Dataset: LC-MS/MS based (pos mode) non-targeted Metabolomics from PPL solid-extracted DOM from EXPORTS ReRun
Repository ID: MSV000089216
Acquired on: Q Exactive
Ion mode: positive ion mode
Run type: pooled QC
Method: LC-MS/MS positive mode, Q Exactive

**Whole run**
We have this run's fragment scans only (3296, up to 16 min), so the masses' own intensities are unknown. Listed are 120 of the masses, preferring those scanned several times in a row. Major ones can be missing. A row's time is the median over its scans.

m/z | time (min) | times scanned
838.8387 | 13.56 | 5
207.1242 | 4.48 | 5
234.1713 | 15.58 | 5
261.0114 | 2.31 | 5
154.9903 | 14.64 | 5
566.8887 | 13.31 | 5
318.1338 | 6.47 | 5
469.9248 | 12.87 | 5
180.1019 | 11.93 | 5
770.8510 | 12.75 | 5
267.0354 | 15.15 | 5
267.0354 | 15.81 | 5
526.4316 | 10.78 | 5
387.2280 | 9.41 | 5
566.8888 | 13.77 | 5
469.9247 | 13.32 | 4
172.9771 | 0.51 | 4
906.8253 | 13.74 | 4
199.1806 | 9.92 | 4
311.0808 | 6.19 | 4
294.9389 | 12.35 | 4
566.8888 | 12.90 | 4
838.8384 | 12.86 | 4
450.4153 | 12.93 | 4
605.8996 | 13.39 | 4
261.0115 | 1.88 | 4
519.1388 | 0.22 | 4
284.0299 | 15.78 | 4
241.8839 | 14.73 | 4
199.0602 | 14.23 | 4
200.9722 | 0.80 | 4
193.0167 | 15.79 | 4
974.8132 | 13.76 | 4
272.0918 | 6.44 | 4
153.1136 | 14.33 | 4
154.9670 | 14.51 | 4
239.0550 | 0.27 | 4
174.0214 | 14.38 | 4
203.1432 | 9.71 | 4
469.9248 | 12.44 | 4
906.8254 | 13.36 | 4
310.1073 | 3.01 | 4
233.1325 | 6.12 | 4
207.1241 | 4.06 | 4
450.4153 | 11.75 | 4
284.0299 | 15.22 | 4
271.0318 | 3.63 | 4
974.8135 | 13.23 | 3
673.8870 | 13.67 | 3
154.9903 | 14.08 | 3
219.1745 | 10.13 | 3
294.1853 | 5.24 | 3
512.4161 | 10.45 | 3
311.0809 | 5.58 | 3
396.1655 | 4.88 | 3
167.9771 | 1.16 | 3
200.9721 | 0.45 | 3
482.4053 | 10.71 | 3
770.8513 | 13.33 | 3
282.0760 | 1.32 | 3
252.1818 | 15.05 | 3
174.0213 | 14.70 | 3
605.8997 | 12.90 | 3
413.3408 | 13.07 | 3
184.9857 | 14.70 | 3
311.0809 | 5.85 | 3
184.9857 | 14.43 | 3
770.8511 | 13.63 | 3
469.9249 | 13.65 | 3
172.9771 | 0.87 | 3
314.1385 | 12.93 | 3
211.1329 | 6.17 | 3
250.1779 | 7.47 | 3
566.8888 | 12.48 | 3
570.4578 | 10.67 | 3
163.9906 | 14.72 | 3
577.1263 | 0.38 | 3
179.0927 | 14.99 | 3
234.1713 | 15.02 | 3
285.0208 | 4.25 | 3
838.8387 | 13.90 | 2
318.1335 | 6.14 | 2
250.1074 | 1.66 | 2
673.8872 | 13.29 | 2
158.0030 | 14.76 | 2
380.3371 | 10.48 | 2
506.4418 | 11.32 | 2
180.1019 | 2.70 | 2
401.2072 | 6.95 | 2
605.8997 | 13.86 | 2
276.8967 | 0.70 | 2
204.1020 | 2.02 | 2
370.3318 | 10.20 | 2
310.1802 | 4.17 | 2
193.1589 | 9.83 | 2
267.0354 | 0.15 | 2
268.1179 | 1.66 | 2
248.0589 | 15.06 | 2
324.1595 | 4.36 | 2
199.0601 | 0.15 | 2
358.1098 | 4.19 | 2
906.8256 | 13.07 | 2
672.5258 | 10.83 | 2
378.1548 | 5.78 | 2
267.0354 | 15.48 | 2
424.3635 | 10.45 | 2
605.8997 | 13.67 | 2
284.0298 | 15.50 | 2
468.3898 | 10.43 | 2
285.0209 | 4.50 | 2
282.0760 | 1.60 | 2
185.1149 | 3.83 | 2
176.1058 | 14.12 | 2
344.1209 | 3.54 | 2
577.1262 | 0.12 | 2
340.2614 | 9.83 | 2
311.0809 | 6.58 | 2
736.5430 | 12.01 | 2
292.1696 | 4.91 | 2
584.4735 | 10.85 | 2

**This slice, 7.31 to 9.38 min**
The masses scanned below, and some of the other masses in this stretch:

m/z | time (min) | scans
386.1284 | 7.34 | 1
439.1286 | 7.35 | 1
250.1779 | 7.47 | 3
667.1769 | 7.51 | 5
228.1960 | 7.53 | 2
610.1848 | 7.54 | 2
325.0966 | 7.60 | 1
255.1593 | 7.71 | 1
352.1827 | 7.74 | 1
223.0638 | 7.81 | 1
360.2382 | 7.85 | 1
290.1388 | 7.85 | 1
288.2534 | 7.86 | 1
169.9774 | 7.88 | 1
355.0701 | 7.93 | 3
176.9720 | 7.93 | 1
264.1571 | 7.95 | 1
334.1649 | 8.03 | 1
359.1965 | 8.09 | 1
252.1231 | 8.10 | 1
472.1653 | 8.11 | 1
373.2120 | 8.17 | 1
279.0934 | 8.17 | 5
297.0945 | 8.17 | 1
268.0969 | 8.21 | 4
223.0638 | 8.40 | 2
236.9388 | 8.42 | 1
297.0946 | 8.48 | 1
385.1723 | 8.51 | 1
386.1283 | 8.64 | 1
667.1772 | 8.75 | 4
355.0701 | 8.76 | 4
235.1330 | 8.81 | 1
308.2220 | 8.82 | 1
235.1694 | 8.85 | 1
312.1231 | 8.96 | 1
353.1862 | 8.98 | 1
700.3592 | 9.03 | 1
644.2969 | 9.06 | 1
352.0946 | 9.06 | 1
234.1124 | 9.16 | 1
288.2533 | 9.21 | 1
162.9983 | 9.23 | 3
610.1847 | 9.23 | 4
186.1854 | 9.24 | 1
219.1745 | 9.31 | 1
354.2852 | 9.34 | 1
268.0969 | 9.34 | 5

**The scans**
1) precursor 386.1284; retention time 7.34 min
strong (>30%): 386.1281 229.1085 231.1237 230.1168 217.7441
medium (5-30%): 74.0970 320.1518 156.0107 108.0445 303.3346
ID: C18H20N5O3S+; most likely C18H19N5O3S as [M+H]+. No structure assigned. Confidence 0.95.
Peak formulas, by exact mass: 74.0970 = C4H12N+; 108.0445 = C6H6NO+; 156.0107 = C4H4N4OS+•; 229.1085 = C12H13N4O+; 230.1168 = C12H14N4O+•; 320.1518 = C18H18N5O+; 386.1281 = C18H20N5O3S+ precursor
Possible structures for C18H19N5O3S [M+H]+ (probability): Nc1ccc(S(=O)(=O)Nc2nc3ccccc3nc2N2CCOCC2)cc1: 11%; none of these: 89%

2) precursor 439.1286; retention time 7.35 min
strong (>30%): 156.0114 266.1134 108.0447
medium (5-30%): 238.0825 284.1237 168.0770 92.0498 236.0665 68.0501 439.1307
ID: C18H23N4O7S+; most likely C18H22N4O7S as [M+H]+. No structure assigned. Confidence 0.95. Likely class: Benzene and substituted derivatives.
Peak formulas, by exact mass: 68.0501 = C4H6N+; 92.0498 = C6H6N+; 108.0447 = C6H6NO+; 156.0114 = C6H6NO2S+; 168.0770 = C7H10N3O2+; 238.0825 = C10H12N3O4+; 266.1134 = C12H16N3O4+; 284.1237 = C16H18N3S+; 439.1307 = C18H23N4O7S+ precursor

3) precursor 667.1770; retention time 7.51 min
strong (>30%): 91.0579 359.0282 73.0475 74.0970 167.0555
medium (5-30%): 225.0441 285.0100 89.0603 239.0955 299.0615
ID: Likely siloxane background ion. Confidence 0.95.

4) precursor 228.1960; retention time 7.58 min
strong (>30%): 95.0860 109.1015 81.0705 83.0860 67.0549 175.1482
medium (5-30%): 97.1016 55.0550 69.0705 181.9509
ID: Ion formula C13H26NO2+; adduct and structure open. Confidence 1.00.
Peak formulas, by exact mass: 55.0550 = C4H7+; 67.0549 = C5H7+; 69.0705 = C5H9+; 81.0705 = C6H9+; 83.0860 = C6H11+; 95.0860 = C7H11+; 97.1016 = C7H13+; 109.1015 = C8H13+; 175.1482 = C13H19+

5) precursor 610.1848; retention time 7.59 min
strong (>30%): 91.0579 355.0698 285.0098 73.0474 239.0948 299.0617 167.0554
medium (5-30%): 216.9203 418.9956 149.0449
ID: Likely siloxane background ion. Confidence 0.95.

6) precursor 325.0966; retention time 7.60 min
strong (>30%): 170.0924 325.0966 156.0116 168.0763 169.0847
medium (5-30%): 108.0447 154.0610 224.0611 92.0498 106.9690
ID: C13H17N4O4S+; most likely C13H16N4O4S as [M+H]+. No structure assigned. Confidence 0.99. Likely class: Benzene and substituted derivatives.
Peak formulas, by exact mass: 92.0498 = C6H6N+; 108.0447 = C6H6NO+; 154.0610 = C6H8N3O2+; 156.0116 = C6H6NO2S+; 168.0763 = C7H10N3O2+; 169.0847 = C7H11N3O2+•; 170.0924 = C7H12N3O2+; 325.0966 = C13H17N4O4S+ precursor
Possible structures for C13H16N4O4S [M+H]+ (probability): COc1cc(N(C)S(=O)(=O)c2ccc(N)cc2)nc(OC)n1: 24%; COc1cc(OC)nc(N(C)S(=O)(=O)c2ccc(N)cc2)n1: 6%; none of these: 70%

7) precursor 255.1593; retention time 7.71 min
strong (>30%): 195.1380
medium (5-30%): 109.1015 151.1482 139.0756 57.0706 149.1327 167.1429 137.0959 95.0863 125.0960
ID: C14H23O4+; most likely C14H22O4 as [M+H]+. No structure assigned. Confidence 0.91.
Peak formulas, by exact mass: 57.0706 = C4H9+; 95.0863 = C7H11+; 109.1015 = C8H13+; 125.0960 = C8H13O+; 137.0959 = C9H13O+; 139.0756 = C8H11O2+; 149.1327 = C11H17+; 151.1482 = C11H19+; 167.1429 = C11H19O+; 195.1380 = C12H19O2+

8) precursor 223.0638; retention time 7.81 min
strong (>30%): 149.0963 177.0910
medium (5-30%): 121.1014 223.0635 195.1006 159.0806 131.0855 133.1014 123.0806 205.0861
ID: Unassigned.

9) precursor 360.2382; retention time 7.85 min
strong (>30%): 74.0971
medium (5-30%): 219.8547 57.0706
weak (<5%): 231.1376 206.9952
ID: Candidate ion formulas, none certain: C18H34NO6+ 0.46.

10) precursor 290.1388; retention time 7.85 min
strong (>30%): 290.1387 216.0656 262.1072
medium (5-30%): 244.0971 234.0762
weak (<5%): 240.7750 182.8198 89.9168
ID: C16H20NO4+; most likely C16H19NO4 as [M+H]+. No structure assigned. Confidence 0.98.
Peak formulas, by exact mass: 216.0656 = C12H10NO3+; 234.0762 = C12H12NO4+; 244.0971 = C14H14NO3+; 262.1072 = C14H16NO4+; 290.1387 = C16H20NO4+ precursor

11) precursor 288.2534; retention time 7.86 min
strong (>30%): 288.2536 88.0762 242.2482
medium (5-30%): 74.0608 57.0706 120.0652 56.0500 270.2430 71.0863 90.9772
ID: C16H34NO3+; most likely C16H33NO3 as [M+H]+. No structure assigned. Confidence 0.95. Likely class: Carboxylic acids and derivatives.
Peak formulas, by exact mass: 56.0500 = C3H6N+; 57.0706 = C4H9+; 71.0863 = C5H11+; 74.0608 = C3H8NO+; 88.0762 = C4H10NO+; 120.0652 = C4H10NO3+; 242.2482 = C15H32NO+; 270.2430 = C16H32NO2+; 288.2536 = C16H34NO3+ precursor
Possible structures for C16H33NO3 [M+H]+ (probability): 2-[dodecyl(2-hydroxyethyl)amino]acetic acid, CCCCCCCCCCCCN(CCO)CC(=O)O: 25%; none of these: 75%

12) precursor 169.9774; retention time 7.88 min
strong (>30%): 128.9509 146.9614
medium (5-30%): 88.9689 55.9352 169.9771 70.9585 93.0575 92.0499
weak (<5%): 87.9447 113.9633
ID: Likely inorganic or metal-containing ion. Confidence 0.80.

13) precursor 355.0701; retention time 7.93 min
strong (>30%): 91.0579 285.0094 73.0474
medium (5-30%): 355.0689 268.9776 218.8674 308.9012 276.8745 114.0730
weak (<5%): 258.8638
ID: Likely siloxane background ion. Confidence 0.95.

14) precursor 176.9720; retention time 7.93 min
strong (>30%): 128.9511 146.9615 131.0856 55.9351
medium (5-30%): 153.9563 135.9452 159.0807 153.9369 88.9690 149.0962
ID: Likely inorganic or metal-containing ion. Confidence 0.80.

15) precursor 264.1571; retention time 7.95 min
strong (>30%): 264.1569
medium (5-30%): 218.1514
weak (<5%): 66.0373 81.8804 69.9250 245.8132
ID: Best ion formula, uncertain: C13H23NNaO3+.

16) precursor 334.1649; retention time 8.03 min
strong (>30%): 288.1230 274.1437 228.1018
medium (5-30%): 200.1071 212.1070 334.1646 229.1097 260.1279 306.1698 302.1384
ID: C18H24NO5+; most likely C18H23NO5 as [M+H]+. No structure assigned. Confidence 0.85.
Peak formulas, by exact mass: 200.1071 = C13H14NO+; 212.1070 = C14H14NO+; 228.1018 = C14H14NO2+; 229.1097 = C14H15NO2+•; 260.1279 = C15H18NO3+; 274.1437 = C16H20NO3+; 288.1230 = C16H18NO4+; 302.1384 = C17H20NO4+; 306.1698 = C17H24NO4+; 334.1646 = C18H24NO5+ precursor

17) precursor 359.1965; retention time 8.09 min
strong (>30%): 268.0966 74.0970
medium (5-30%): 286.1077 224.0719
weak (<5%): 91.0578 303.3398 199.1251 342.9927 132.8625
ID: Candidate ion formulas, none certain: C20H27N2O4+ 0.13.

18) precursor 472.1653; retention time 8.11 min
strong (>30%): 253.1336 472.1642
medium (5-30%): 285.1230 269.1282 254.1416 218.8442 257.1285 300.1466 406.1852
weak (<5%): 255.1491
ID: No annotation.

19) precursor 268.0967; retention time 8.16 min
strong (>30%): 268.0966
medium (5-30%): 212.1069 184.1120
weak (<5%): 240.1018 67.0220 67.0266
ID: Ion formula C16H14NO3+; adduct and structure open. Confidence 1.00. Likely class: Coumarins and derivatives.
Peak formulas, by exact mass: 184.1120 = C13H14N+; 212.1069 = C14H14NO+; 240.1018 = C15H14NO2+; 268.0966 = C16H14NO3+ precursor

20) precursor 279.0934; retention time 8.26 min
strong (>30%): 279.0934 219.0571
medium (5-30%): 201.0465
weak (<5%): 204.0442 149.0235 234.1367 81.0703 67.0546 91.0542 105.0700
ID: Best ion formula, uncertain: C18H16OP+.

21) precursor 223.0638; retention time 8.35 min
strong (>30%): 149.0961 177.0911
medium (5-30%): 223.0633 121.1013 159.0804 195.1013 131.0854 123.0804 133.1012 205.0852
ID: No confident match or formula.

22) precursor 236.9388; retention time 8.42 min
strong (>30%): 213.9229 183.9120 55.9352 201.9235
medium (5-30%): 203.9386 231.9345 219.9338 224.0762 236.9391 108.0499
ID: Likely inorganic or metal-containing ion. Confidence 0.80.

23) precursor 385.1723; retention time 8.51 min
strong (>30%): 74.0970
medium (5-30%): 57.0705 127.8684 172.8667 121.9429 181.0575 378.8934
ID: Candidate ion formulas, none certain: C16H25N4O7+ 0.12.

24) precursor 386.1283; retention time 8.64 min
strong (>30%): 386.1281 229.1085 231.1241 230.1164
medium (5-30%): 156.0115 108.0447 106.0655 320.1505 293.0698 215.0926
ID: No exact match. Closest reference: Sulfapyrazole, Cc1cc(NS(=O)(=O)c2ccc(N)cc2)n(-c2ccccc2)n1 ([M+H]+ 329.1067), shifted by +57.0215 (+C2H3NO). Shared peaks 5, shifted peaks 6. Formula C18H19N5O3S, [M+H]+. The formula is firmer than the structure.
Peak formulas, by exact mass: 106.0655 = C7H8N+; 108.0447 = C6H6NO+; 156.0115 = C6H6NO2S+; 215.0926 = C11H11N4O+; 229.1085 = C12H13N4O+; 230.1164 = C12H14N4O+•; 231.1241 = C12H15N4O+; 386.1281 = C18H20N5O3S+ precursor

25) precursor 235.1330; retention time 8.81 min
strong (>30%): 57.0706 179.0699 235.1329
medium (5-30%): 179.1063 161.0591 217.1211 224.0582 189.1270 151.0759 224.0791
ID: C14H19O3+; most likely C14H18O3 as [M+H]+. No structure assigned. Confidence 0.93.
Peak formulas, by exact mass: 57.0706 = C4H9+; 151.0759 = C9H11O2+; 179.0699 = C10H11O3+; 179.1063 = C11H15O2+; 235.1329 = C14H19O3+ precursor
Possible structures for C14H18O3 [M+H]+ (probability): 7-tert-butyl-5,8-dihydroxy-3,4-dihydro-2H-naphthalen-1-one, CC(C)(C)c1cc(O)c2c(c1O)C(=O)CCC2: 9%; 1-(3-acetyl-5-tert-butyl-2-hydroxyphenyl)ethanone, CC(=O)c1cc(C(C)(C)C)cc(C(C)=O)c1O: 4%; CC(C)(C)c1cc(C(=O)O)c(O)c2c1CCC2: 4%; none of these: 83%

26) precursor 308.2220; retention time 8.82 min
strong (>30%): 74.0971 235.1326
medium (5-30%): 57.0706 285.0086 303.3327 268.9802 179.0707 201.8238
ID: Ion formula C18H30NO3+; adduct and structure open. Confidence 0.99.
Peak formulas, by exact mass: 57.0706 = C4H9+; 74.0971 = C4H12N+; 179.0707 = C10H11O3+

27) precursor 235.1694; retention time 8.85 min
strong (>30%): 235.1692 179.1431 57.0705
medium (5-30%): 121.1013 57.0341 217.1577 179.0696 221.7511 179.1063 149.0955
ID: C15H23O2+; most likely C15H22O2 as [M+H]+. No structure assigned. Confidence 0.94.
Peak formulas, by exact mass: 57.0341 = C3H5O+; 57.0705 = C4H9+; 121.1013 = C9H13+; 179.1063 = C11H15O2+; 179.1431 = C12H19O+; 235.1692 = C15H23O2+ precursor

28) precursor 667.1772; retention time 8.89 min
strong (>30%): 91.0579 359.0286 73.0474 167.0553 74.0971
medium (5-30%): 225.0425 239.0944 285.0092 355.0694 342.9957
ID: Likely siloxane background ion. Confidence 0.95.

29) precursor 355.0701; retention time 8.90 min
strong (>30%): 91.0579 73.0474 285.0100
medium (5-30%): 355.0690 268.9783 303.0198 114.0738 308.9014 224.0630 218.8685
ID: Likely siloxane background ion. Confidence 0.95.

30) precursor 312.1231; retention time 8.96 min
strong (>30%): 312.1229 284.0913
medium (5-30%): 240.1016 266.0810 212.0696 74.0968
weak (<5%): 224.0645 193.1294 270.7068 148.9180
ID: C18H18NO4+; most likely C18H17NO4 as [M+H]+. No structure assigned.

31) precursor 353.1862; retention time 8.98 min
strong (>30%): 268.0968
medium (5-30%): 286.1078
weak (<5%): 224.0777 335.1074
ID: C21H25N2O3+; most likely C21H24N2O3 as [M+H]+. No structure assigned. Confidence 0.94.
Peak formulas, by exact mass: 268.0968 = C16H14NO3+
Possible structures for C21H24N2O3 [M+H]+ (probability): O=C(c1cc2cc3c4c(c2oc1=O)CCCN4CCC3)N1CCCCC1: 40%; none of these: 60%

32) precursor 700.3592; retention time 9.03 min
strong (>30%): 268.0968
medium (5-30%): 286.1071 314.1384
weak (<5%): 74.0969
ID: Candidate ion formulas, none certain: C43H49F3NO4+ 0.77; C40H50N3O8+ 0.09. The first would be C43H48F3NO4 as [M+H]+. Assuming C43H49F3NO4+: fragments: 286.1071 C16H16NO4+, 268.0968 C16H14NO3+.

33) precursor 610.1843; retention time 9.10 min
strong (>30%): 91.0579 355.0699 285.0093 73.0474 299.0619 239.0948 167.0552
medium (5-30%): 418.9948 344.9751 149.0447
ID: Likely siloxane background ion. Confidence 0.95.

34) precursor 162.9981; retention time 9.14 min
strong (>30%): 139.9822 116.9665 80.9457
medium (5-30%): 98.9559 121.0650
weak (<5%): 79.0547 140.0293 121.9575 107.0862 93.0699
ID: Likely inorganic or metal-containing ion. Confidence 0.80.

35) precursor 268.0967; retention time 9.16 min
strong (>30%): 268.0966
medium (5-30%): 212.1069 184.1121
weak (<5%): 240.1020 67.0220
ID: Ion formula C16H14NO3+; adduct and structure open. Confidence 1.00. Likely class: Coumarins and derivatives.
Peak formulas, by exact mass: 184.1121 = C13H14N+; 212.1069 = C14H14NO+; 240.1020 = C15H14NO2+; 268.0966 = C16H14NO3+ precursor

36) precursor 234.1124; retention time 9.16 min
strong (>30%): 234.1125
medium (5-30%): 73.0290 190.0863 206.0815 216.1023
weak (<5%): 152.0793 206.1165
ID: Ion formula C13H16NO3+; adduct and structure open. Confidence 0.95.
Peak formulas, by exact mass: 73.0290 = C3H5O2+; 190.0863 = C11H12NO2+; 206.0815 = C11H12NO3+; 216.1023 = C13H14NO2+; 234.1125 = C13H16NO3+ precursor
Possible structures (probability): 2,4-dimethyl-6-(2-oxopropyl)-1,4-benzoxazin-3-one, CC(=O)Cc1ccc2c(c1)N(C)C(=O)C(C)O2 as [M+H]+: 12%; 7-[(2-methylprop-2-en-1-yl)oxy]-2H-chromen-2-one, C=C(C)COc1ccc2ccc(=O)oc2c1 as [M+NH4]+: 3%; none of these: 85%

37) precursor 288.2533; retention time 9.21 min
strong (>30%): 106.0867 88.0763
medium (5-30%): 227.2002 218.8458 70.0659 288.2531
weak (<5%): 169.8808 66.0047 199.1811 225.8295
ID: [M+H]+ of C16H33NO3: Lauryl diethanolamide, CCCCCCCCCCCC(=O)N(CCO)CCO, or an isomer much like it. Confidence 0.97. Likely class: Fatty Acyls.
Peak formulas, by exact mass: 70.0659 = C4H8N+; 88.0763 = C4H10NO+; 106.0867 = C4H12NO2+; 288.2531 = C16H34NO3+ precursor
Possible structures for C16H33NO3 [M+H]+ (probability): Lauryl diethanolamide, CCCCCCCCCCCC(=O)N(CCO)CCO: 10%; none of these: 90%

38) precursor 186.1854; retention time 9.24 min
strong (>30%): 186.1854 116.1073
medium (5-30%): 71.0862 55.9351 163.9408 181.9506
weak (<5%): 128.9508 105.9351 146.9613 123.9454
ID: C11H24NO+; most likely C11H23NO as [M+H]+. No structure assigned. Confidence 0.99.
Peak formulas, by exact mass: 71.0862 = C5H11+; 116.1073 = C6H14NO+; 186.1854 = C11H24NO+ precursor
Possible structures for C11H23NO [M+H]+ (probability): 3-methyl-N-(2-methylbutyl)pentanamide, CCC(C)CNC(=O)CC(C)CC: 16%; CCC(C)CNC(=O)C(C)C(C)C (in silico): 15%; N-[(2S)-2-methylbutyl]hexanamide, CCCCCC(=O)NCC(C)CC: 4%; none of these: 65%

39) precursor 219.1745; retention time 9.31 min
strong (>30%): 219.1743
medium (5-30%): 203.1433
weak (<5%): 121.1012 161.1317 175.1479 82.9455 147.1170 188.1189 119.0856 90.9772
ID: C15H23O+; most likely C15H22O as [M+H]+. No structure assigned. Confidence 0.91.
Peak formulas, by exact mass: 119.0856 = C9H11+; 121.1012 = C9H13+; 147.1170 = C11H15+; 175.1479 = C13H19+; 203.1433 = C14H19O+; 219.1743 = C15H23O+ precursor
Possible structures for C15H22O [M+H]+ (probability): 3,5-Di-tert-butylbenzaldehyde, CC(C)(C)c1cc(C=O)cc(C(C)(C)C)c1: 16%; none of these: 84%

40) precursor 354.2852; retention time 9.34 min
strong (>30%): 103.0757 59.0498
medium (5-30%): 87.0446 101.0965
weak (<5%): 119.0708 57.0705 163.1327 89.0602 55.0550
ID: C17H40NO6+; most likely C17H36O6 as [M+NH4]+. No structure assigned. Confidence 0.95. Likely class: Organooxygen compounds.
Peak formulas, by exact mass: 57.0705 = C4H9+; 59.0498 = C3H7O+; 87.0446 = C4H7O2+; 101.0965 = C6H13O+; 103.0757 = C5H11O2+; 119.0708 = C5H11O3+
Possible structures for C17H36O6 [M+NH4]+ (probability): CCCCOCCOCCOCOCCOCCOCCCC: 42%; none of these: 58%

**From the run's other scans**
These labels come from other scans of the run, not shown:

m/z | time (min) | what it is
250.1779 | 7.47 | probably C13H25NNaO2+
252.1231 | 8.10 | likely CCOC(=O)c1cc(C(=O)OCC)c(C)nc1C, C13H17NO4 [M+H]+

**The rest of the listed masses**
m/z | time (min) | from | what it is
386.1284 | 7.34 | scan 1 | probably C18H19N5O3S [M+H]+
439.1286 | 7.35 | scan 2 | probably C18H22N4O7S [M+H]+
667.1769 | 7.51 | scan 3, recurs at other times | probably a siloxane background ion (perhaps background, or a peak's tail)
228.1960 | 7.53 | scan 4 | C13H26NO2+
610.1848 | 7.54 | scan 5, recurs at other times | probably a siloxane background ion (perhaps background, or a peak's tail)
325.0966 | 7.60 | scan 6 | probably C13H16N4O4S [M+H]+
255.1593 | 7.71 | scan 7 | probably C14H22O4 [M+H]+
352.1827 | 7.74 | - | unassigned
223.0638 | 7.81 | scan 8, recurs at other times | unassigned (perhaps background, or a peak's tail)
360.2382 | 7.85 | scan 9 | unassigned
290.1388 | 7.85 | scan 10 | probably C16H19NO4 [M+H]+
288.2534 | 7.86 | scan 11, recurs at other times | probably C16H33NO3 [M+H]+ (perhaps background, or a peak's tail)
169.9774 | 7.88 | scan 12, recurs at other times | probably an inorganic or metal-containing ion (perhaps background, or a peak's tail)
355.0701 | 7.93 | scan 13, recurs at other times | probably a siloxane background ion (perhaps background, or a peak's tail)
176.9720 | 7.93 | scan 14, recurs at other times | probably an inorganic or metal-containing ion (perhaps background, or a peak's tail)
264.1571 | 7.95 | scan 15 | tentatively C13H23NNaO3+
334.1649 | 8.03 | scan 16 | probably C18H23NO5 [M+H]+
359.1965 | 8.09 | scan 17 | unassigned
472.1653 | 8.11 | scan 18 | unassigned
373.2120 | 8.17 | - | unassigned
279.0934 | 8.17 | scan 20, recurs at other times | tentatively C18H16OP+ (perhaps background, or a peak's tail)
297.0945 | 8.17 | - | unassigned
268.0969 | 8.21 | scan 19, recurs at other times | C16H14NO3+ (perhaps background, or a peak's tail)
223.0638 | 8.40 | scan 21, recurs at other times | unassigned (perhaps background, or a peak's tail)
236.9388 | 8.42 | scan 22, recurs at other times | probably an inorganic or metal-containing ion (perhaps background, or a peak's tail)
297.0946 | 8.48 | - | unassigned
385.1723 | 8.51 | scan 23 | unassigned
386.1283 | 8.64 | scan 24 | probably C18H19N5O3S [M+H]+
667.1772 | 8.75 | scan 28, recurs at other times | probably a siloxane background ion (perhaps background, or a peak's tail)
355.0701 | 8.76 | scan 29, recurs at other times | probably a siloxane background ion (perhaps background, or a peak's tail)
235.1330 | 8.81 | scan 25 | probably C14H18O3 [M+H]+
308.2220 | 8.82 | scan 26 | C18H30NO3+
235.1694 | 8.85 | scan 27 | probably C15H22O2 [M+H]+
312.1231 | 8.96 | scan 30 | probably C18H17NO4 [M+H]+
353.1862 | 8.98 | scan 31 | probably C21H24N2O3 [M+H]+
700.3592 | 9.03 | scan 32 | unassigned
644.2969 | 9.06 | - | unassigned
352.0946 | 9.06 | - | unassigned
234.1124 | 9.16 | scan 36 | C13H16NO3+
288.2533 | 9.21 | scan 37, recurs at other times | Lauryl diethanolamide or an isomer, C16H33NO3 [M+H]+, usually a lab contaminant (perhaps background, or a peak's tail)
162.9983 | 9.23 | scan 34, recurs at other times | probably an inorganic or metal-containing ion (perhaps background, or a peak's tail)
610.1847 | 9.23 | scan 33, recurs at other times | probably a siloxane background ion (perhaps background, or a peak's tail)
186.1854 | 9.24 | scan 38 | probably C11H23NO [M+H]+
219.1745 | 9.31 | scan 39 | probably C15H22O [M+H]+
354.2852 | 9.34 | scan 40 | probably C17H36O6 [M+NH4]+
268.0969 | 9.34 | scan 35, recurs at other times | C16H14NO3+ (perhaps background, or a peak's tail)